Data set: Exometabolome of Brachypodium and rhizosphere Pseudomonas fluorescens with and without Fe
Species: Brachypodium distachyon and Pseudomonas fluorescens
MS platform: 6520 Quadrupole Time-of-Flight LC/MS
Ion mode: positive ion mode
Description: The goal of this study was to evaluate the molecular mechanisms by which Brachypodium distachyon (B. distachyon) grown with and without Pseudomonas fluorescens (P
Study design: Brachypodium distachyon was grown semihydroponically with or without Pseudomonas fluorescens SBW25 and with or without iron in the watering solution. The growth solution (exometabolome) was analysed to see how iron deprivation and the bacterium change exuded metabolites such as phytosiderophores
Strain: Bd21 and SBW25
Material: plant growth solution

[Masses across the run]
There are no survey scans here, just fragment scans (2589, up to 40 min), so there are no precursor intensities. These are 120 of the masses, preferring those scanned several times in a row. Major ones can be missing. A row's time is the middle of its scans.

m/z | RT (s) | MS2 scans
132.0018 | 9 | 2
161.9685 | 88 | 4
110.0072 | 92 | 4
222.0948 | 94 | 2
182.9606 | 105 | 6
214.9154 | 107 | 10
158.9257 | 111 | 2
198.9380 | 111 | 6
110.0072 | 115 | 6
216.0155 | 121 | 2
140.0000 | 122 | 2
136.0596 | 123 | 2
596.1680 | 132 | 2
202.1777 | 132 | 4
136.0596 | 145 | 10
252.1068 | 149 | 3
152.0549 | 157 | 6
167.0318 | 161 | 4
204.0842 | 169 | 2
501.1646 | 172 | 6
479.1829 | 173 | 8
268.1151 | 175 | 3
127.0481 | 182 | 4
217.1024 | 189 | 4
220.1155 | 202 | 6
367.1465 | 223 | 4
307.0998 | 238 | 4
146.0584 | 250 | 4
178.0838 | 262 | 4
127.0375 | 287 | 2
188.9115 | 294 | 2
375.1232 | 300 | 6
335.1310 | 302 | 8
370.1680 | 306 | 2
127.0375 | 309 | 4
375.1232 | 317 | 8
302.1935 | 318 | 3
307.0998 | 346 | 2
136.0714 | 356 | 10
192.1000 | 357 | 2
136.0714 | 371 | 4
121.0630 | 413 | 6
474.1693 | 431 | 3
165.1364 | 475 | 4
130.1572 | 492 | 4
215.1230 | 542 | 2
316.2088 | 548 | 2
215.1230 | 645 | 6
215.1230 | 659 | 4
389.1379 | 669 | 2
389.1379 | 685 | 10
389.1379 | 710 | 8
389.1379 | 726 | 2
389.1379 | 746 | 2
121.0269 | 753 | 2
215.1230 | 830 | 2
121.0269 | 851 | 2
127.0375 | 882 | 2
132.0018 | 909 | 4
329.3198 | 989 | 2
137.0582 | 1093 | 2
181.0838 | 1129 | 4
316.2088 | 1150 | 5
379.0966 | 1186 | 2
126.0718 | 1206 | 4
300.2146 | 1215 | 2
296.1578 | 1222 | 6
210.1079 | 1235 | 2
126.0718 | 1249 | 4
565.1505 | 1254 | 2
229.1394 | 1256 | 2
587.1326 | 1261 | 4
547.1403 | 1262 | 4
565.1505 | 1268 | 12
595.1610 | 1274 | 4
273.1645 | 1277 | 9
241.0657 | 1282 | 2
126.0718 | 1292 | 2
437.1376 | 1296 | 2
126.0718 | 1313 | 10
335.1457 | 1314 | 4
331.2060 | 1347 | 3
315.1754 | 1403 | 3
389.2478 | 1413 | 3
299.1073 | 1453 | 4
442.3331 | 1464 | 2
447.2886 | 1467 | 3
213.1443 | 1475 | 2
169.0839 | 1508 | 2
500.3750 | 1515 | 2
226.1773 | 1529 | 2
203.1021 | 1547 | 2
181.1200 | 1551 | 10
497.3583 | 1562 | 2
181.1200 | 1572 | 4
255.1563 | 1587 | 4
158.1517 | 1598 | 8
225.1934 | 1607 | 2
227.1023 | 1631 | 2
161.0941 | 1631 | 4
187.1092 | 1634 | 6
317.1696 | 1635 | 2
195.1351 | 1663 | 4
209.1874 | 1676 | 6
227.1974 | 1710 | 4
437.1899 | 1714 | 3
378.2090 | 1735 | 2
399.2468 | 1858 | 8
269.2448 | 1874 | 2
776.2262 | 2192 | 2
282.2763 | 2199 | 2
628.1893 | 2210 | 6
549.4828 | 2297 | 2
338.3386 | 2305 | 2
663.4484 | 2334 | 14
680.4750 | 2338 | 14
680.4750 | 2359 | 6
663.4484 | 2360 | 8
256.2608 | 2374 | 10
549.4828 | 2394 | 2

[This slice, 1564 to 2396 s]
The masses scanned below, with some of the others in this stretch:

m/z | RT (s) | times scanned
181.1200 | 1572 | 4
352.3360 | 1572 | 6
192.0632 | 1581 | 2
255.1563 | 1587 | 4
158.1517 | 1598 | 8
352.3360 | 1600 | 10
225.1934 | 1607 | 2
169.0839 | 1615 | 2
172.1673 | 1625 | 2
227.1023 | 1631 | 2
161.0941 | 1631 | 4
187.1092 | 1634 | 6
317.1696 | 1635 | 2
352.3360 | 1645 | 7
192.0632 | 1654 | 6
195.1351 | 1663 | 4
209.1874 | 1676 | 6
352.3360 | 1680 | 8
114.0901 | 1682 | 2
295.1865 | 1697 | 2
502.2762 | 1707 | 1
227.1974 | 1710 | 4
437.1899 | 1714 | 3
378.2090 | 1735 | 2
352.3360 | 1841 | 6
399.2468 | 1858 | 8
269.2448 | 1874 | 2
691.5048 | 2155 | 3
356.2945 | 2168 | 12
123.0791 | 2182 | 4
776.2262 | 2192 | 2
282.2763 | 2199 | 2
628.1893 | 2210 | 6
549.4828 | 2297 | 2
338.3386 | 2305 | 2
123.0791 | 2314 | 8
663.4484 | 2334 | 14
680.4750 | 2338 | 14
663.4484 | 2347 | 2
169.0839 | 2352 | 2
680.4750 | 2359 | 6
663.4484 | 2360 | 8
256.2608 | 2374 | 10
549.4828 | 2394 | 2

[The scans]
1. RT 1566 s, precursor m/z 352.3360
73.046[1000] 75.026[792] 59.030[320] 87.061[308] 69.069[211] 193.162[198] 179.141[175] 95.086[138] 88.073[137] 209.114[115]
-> By mass alone: 69.069 C5H9+. Formula: undetermined. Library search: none.

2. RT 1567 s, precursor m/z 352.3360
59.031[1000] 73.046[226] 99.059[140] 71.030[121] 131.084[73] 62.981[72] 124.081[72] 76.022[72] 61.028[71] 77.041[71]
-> By mass alone: 61.028 C2H5O2+. Formula: undetermined. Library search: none.

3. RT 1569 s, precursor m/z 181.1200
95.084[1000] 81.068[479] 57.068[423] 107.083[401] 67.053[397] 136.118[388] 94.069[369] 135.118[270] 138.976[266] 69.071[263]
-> Assigned product ions: 95.084 C7H11+, 81.068 C6H9+, 67.053 C5H7+. The ion is C11H17O2+. Some main peaks are unassigned, so the spectrum may be mixed.

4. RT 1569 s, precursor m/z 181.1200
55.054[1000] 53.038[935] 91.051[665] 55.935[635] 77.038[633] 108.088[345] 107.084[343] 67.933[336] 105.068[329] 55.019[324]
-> Assigned ions: 77.038 C6H5+, 55.054 C4H7+, 53.038 C4H5+. C11H17O2+; most likely C11H16O2 as [M+H]+. No structure assigned. Some main peaks are unassigned, so the spectrum may be mixed.

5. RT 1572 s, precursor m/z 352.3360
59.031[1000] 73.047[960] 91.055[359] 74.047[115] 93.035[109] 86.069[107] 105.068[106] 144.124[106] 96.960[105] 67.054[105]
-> By mass alone: 105.068 C8H9+, 67.054 C5H7+. Formula: undetermined. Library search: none.

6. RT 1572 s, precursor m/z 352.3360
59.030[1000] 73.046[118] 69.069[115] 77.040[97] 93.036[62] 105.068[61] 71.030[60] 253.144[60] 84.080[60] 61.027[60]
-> By mass alone: 84.080 C5H10N+, 69.069 C5H9+, 61.027 C2H5O2+. Formula: undetermined. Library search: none.

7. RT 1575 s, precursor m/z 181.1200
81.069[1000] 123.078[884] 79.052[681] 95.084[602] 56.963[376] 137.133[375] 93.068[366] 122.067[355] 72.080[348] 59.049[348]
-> Fragment formulas: 123.078 C8H11O+, 95.084 C7H11+, 93.068 C7H9+, 81.069 C6H9+. C11H17O2+; most likely C11H16O2 as [M+H]+. No structure assigned.

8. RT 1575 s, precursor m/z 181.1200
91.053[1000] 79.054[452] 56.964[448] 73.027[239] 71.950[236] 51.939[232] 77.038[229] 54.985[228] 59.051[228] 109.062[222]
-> Assigned ions: 91.053 C7H7+, 79.054 C6H7+, 73.027 C3H5O2+. Ion formula probably C11H17O2+.

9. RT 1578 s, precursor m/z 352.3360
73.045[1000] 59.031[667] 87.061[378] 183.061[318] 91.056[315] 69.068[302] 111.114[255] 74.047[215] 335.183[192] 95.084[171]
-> By mass alone: 95.084 C7H11+. Formula: undetermined. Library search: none.

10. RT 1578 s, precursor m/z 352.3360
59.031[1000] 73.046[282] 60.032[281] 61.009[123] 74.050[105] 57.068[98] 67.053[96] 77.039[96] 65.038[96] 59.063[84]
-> By mass alone: 77.039 C6H5+, 67.053 C5H7+, 65.038 C5H5+. Formula: undetermined. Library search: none.

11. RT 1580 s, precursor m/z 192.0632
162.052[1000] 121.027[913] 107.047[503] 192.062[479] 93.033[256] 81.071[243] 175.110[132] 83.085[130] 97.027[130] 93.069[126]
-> Neutral losses: CH2O to 162.052. Ion formula probably C10H10NO3+. This scan alone may not settle the call.

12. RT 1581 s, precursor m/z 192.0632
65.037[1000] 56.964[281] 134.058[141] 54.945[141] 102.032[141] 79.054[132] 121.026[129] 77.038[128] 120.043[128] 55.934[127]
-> Ion formula probably C10H10NO3+. This scan alone may not settle the call. Confidence 0.75.

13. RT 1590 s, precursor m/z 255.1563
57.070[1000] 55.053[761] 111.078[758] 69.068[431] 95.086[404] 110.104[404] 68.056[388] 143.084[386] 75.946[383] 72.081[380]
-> The ion is C14H23O4+. This scan alone may not settle the call. Some main peaks are unassigned, so the spectrum may be mixed.

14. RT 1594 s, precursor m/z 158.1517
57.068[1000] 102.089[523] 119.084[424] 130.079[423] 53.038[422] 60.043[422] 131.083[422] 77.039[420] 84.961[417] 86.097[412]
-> Neutral losses: C4H8 to 102.089. Ion formula probably C9H20NO+. This scan alone may not settle the call. Some main peaks are unassigned, so the spectrum may be mixed.

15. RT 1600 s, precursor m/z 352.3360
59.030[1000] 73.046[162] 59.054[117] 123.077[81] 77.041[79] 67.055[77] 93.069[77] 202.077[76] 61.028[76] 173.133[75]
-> By mass alone: 93.069 C7H9+, 67.055 C5H7+, 61.028 C2H5O2+. Formula: undetermined. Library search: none.

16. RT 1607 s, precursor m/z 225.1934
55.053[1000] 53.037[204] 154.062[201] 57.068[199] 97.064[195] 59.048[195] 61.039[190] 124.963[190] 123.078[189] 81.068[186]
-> Tentatively Dicyclohexylurea, O=C(NC1CCCCC1)NC1CCCCC1 or a related isomer (C13H24N2O, [M+H]+). This scan alone may not settle the call. Confidence 0.58.
Candidates for C13H24N2O [M+H]+, with the chance of each:
  Dicyclohexylurea, O=C(NC1CCCCC1)NC1CCCCC1 (23%)
  none of these (77%)

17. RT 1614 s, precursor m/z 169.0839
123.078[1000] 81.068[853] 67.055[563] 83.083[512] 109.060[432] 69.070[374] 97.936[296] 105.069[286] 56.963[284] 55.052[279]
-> Neutral losses: CH2O2 to 123.078, C3H2O3 to 83.083. The ion is C9H13O3+. This scan alone may not settle the call.

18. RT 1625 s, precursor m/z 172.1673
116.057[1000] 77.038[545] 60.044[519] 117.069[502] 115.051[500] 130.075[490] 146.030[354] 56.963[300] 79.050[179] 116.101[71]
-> Ion formula probably C10H22NO+. This scan alone may not settle the call. Some main peaks are unassigned, so the spectrum may be mixed.

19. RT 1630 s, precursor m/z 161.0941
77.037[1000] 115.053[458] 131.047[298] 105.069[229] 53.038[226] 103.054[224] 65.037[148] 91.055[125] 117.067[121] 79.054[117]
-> Neutral losses: C2H6O to 115.053. The ion is C11H13O+. This scan alone may not settle the call. Confidence 0.93.

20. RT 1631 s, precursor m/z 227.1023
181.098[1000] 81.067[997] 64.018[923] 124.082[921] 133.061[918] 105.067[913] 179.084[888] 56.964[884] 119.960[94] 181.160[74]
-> Neutral losses: CH2O2 to 181.098. C13H16NaO2+; most likely C13H16O2 as [M+Na]+. No structure assigned. This scan alone may not settle the call. Confidence 0.72.
Candidates for C13H16O2 [M+Na]+, with the chance of each:
  Phenethyl senecioate, CC(C)=CC(=O)OCCc1ccccc1 (15%)
  3-Hexenyl benzoate, CCC=CCCOC(=O)c1ccccc1 (8%)
  Benzyl 2,3-dimethyl-2-butenoate, CC(C)=C(C)C(=O)OCc1ccccc1 (8%)
  1-phenylheptane-1,2-dione, CCCCCC(=O)C(=O)c1ccccc1 (4%)
  2'-oxosattabacin, CC(C)CC(=O)C(O)=Cc1ccccc1 (3%)
  none of these (62%)

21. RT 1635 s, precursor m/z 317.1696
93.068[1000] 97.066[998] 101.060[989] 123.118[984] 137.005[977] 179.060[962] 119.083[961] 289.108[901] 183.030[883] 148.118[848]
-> By mass alone: 101.060 C5H9O2+, 93.068 C7H9+. Formula: undetermined. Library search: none.

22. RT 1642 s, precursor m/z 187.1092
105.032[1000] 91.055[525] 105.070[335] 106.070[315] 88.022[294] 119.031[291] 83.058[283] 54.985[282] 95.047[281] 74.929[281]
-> Ion formula probably C13H15O+. This scan alone may not settle the call. Some main peaks are unassigned, so the spectrum may be mixed.

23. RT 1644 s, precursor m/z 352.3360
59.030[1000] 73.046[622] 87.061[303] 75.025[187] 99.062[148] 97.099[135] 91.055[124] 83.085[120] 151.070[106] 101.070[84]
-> By mass alone: 101.070 C4H9N2O+, 83.085 C6H11+. Formula: undetermined. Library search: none.

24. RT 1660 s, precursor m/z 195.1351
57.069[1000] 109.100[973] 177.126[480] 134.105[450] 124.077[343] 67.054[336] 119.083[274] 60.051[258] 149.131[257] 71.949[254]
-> Neutral losses: H2O to 177.126, CH2O2 to 149.131. The ion is C12H19O2+. This scan alone may not settle the call. Confidence 0.95.

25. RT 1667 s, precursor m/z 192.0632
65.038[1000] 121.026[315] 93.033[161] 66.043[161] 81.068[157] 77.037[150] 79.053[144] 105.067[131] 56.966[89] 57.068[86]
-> Ion formula probably C10H10NO3+. This scan alone may not settle the call. Confidence 0.79.

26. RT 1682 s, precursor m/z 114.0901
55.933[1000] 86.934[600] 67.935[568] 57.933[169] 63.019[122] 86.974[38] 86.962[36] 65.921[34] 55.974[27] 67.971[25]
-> The ion is C6H12NO+. This scan alone may not settle the call. Some main peaks are unassigned, so the spectrum may be mixed.

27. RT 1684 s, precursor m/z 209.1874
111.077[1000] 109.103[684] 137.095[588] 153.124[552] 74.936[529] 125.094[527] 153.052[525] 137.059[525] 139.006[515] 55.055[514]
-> Ion formula probably C14H25O+. This scan alone may not settle the call. Some main peaks are unassigned, so the spectrum may be mixed.

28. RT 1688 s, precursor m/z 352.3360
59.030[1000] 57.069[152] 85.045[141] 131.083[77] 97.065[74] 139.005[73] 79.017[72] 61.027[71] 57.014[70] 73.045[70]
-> By mass alone: 97.065 C6H9O+, 79.017 C5H3O+, 61.027 C2H5O2+, 57.069 C4H9+. Formula: undetermined. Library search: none.

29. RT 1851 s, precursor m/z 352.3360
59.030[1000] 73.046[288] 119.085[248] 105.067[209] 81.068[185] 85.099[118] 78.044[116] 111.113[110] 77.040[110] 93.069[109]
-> By mass alone: 119.085 C9H11+, 93.069 C7H9+. Formula: undetermined. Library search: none.

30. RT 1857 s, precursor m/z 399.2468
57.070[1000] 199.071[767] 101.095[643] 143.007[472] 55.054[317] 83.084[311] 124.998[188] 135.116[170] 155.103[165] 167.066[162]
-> Peaks explained: 199.071 C6H16O5P+, 101.095 C6H13O+, 57.070 C4H9+. C18H39O7P, seen as [M+H]+; assigned to Tri(butoxyethyl)phosphate, CCCCOCCOP(=O)(OCCOCCCC)OCCOCCCC. Confidence 0.90. Class: Organic phosphoric acids and derivatives.
Candidates for C18H39O7P [M+H]+, with the chance of each:
  Tri(butoxyethyl)phosphate, CCCCOCCOP(=O)(OCCOCCCC)OCCOCCCC (90%)
  none of these (10%)

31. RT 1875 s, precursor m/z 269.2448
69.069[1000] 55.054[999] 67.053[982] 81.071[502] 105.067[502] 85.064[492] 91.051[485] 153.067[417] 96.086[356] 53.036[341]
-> Fragments: 85.064 C5H9O+, 69.069 C5H9+, 67.053 C5H7+, 55.054 C4H7+. The ion is C17H33O2+. Confidence 0.93.
Candidates for C17H32O2 [M+H]+, with the chance of each:
  17-hydroxyheptadec-10-en-2-one, CC(=O)CCCCCCCC=CCCCCCCO (5%)
  17-hydroxyheptadec-11-en-2-one, CC(=O)CCCCCCCCC=CCCCCCO (4%)
  12Z-Pentadecenyl acetate, CCC=CCCCCCCCCCCCOC(C)=O (3%)
  none of these (88%)

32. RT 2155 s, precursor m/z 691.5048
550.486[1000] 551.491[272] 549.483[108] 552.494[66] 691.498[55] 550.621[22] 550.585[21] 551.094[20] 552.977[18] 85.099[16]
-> Neutral losses: C2H8NO4P to 550.486. Ion formula probably C37H73NO8P+. Confidence 0.87. Class: Glycerophospholipids. The selected precursor is its M+1 isotope peak.

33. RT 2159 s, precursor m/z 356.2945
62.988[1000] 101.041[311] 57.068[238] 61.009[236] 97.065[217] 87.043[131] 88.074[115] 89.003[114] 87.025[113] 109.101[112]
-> By mass alone: 109.101 C8H13+, 88.074 C4H10NO+, 87.043 C4H7O2+. Tentative formulas, best first: C21H42NOS+ 0.42. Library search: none.

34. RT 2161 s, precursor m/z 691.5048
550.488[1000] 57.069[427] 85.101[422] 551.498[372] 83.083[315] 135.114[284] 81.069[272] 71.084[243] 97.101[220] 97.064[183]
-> Neutral losses: C2H8NO4P to 550.488. Probably PE 32:1, C37H72NO8P, as [M+H]+. The selected precursor is its M+1 isotope peak. Confidence 0.84.

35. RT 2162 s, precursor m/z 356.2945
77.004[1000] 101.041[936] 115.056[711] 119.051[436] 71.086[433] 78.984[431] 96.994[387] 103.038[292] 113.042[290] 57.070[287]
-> Tentative formulas, best first: C21H42NOS+ 0.57. If right, neutral C21H41NOS, [M+H]+. If C21H42NOS+: assigned ions: 115.056 C6H11S+, 101.041 C5H9S+, 77.004 C2H5OS+. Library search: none.

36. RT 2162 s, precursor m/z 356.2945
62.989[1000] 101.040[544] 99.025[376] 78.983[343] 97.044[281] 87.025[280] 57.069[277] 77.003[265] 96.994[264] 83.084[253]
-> By mass alone: 83.084 C6H11+, 57.069 C4H9+. Formula: undetermined. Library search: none.

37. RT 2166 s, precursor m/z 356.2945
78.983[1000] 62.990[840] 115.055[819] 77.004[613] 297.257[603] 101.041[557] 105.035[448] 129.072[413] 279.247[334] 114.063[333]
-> Formula: undetermined. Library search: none.

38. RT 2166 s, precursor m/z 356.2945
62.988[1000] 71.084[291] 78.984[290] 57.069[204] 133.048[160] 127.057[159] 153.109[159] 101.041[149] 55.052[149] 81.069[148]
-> By mass alone: 81.069 C6H9+, 57.069 C4H9+. Formula: undetermined. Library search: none.

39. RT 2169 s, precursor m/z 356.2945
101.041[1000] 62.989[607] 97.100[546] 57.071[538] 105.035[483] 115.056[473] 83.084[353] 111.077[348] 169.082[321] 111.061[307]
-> By mass alone: 97.100 C7H13+, 83.084 C6H11+. Tentative formulas, best first: C21H42NOS+ 0.42. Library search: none.

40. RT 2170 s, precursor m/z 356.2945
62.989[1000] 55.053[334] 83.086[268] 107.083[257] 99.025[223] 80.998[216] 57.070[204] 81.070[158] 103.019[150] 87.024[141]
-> By mass alone: 57.070 C4H9+, 55.053 C4H7+. Tentative formulas, best first: C21H42NOS+ 0.37. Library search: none.

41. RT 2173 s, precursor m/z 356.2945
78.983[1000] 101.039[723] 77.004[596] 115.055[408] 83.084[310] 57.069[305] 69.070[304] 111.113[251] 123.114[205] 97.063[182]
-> By mass alone: 83.084 C6H11+, 69.070 C5H9+, 57.069 C4H9+. Formula: undetermined. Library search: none.

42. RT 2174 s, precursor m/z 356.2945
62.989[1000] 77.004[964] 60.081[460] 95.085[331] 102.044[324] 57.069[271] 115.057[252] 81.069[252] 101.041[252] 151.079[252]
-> Tentative formulas, best first: C21H42NOS+ 0.61. If right, neutral C21H41NOS, [M+H]+. If C21H42NOS+: fragments: 95.085 C7H11+, 77.004 C2H5OS+, 62.989 CH3OS+, 60.081 C3H10N+. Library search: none.

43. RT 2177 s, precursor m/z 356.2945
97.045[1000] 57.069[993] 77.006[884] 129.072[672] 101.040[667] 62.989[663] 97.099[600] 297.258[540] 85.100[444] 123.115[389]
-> By mass alone: 97.099 C7H13+, 85.100 C6H13+, 57.069 C4H9+. Formula: undetermined. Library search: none.

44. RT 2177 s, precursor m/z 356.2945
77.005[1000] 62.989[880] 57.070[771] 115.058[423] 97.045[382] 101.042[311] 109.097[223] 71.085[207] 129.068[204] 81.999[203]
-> By mass alone: 71.085 C5H11+, 57.070 C4H9+. Tentative formulas, best first: C21H42NOS+ 0.37. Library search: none.

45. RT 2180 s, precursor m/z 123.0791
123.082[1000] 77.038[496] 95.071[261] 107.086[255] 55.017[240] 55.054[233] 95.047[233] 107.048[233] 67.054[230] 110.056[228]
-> Neutral losses: C2H4 to 95.047, C2H6O to 77.038, C5H8 to 55.017. By mass alone: 77.038 C6H5+, 67.054 C5H7+, 55.054 C4H7+, 55.017 C3H3O+. Formula: undetermined. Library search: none.

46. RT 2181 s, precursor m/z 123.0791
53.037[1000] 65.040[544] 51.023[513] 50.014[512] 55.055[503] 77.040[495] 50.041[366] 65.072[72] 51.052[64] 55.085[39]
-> Ion formula probably C8H11O+. This scan alone may not settle the call. Confidence 0.90.

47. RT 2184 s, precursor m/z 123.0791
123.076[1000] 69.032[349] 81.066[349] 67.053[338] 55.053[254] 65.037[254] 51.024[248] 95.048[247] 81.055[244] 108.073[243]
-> Neutral losses: C2H4 to 95.048. By mass alone: 55.053 C4H7+. Formula: undetermined. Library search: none.

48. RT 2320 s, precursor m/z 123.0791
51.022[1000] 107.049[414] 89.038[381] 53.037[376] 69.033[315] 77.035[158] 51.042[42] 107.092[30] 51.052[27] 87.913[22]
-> Assigned ions: 107.049 C7H7O+, 51.022 C4H3+. C8H11O+; most likely C8H10O as [M+H]+. No structure assigned. Confidence 0.91.

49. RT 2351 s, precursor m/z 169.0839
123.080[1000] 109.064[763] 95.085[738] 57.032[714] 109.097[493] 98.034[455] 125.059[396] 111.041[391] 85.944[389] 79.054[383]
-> Neutral losses: C2H4O2 to 109.064, C2H2O3 to 95.085. Fragments: 123.080 C8H11O+, 109.064 C7H9O+. C9H13O3+; most likely C9H12O3 as [M+H]+. No structure assigned. Confidence 0.81.

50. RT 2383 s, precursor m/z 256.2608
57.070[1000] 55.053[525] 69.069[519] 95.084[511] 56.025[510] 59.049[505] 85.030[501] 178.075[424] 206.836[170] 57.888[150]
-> Fragment formulas: 95.084 C7H11+, 69.069 C5H9+, 57.070 C4H9+, 55.053 C4H7+. The ion is C16H34NO+. Confidence 0.94.

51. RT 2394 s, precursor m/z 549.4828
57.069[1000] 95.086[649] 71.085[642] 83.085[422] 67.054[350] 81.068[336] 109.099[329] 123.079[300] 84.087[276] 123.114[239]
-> Assigned ions: 95.086 C7H11+, 71.085 C5H11+, 57.069 C4H9+. Ion formula probably C35H65O4+. Confidence 0.81.

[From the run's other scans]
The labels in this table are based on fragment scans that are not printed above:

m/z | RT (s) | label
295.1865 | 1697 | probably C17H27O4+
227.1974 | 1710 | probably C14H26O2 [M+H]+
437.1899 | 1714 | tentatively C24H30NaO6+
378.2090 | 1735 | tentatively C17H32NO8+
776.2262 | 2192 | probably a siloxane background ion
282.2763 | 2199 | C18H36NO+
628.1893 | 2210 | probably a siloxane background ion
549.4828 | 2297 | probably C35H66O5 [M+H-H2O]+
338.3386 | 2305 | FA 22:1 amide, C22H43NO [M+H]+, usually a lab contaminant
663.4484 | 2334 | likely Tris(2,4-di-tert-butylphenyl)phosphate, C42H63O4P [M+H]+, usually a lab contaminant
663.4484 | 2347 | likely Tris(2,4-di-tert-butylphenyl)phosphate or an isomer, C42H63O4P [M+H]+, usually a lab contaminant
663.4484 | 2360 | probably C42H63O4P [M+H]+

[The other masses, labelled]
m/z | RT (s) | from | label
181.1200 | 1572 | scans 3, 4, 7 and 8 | probably C11H16O2 [M+H]+ (the spectrum may be mixed)
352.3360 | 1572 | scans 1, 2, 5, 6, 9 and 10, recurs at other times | unknown (perhaps background, or a peak's tail)
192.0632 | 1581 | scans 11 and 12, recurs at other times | tentatively C10H10NO3+ (perhaps background, or a peak's tail)
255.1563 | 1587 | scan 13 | probably C14H23O4+ (the spectrum may be mixed)
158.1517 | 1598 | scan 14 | tentatively C9H20NO+ (the spectrum may be mixed)
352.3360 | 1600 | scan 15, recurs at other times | unknown (perhaps background, or a peak's tail)
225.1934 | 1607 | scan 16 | tentatively Dicyclohexylurea or an isomer, C13H24N2O [M+H]+, usually a lab contaminant
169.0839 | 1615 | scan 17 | probably C9H13O3+
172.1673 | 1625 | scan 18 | tentatively C10H22NO+ (the spectrum may be mixed)
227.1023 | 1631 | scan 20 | probably C13H16O2 [M+Na]+
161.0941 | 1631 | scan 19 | probably C11H13O+
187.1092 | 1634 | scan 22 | tentatively C13H15O+ (the spectrum may be mixed)
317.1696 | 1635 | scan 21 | unknown
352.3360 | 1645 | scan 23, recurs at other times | unknown (perhaps background, or a peak's tail)
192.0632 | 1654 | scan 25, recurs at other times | tentatively C10H10NO3+ (perhaps background, or a peak's tail)
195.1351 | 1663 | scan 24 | probably C12H19O2+
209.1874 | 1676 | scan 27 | tentatively C14H25O+ (the spectrum may be mixed)
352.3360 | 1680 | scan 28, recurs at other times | unknown (perhaps background, or a peak's tail)
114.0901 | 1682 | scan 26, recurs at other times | probably C6H12NO+ (the spectrum may be mixed) (perhaps background, or a peak's tail)
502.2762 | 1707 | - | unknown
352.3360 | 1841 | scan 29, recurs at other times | unknown (perhaps background, or a peak's tail)
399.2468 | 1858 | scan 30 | Tri(butoxyethyl)phosphate, C18H39O7P [M+H]+, usually a lab contaminant
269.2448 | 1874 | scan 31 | C17H33O2+
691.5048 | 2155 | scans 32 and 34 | perhaps an isotope peak of C37H73NO8P+
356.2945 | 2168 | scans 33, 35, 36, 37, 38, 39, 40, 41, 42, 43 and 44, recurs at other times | unknown (perhaps background, or a peak's tail)
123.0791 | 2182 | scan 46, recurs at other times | tentatively C8H11O+ (perhaps background, or a peak's tail)
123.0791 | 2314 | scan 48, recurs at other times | probably C8H10O [M+H]+ (perhaps background, or a peak's tail)
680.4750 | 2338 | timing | probably [M+NH4]+ of the molecule that gives 663.4484 (likely Tris(2,4-di-tert-butylphenyl)phosphate), usually a lab contaminant
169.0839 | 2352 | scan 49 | probably C9H12O3 [M+H]+
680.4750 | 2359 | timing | probably [M+NH4]+ of the molecule that gives 663.4484 (C42H63O4P)
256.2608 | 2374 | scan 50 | C16H34NO+
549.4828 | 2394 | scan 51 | tentatively C35H65O4+

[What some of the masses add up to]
- At 2334 s, 2 masses probably come from one molecule, likely Tris(2,4-di-tert-butylphenyl)phosphate (C42H63O4P), usually a lab contaminant: 663.4484 [M+H]+ and 680.4750 [M+NH4]+.
- At 2360 s, 2 masses probably come from one molecule, C42H63O4P: 663.4484 [M+H]+ and 680.4750 [M+NH4]+.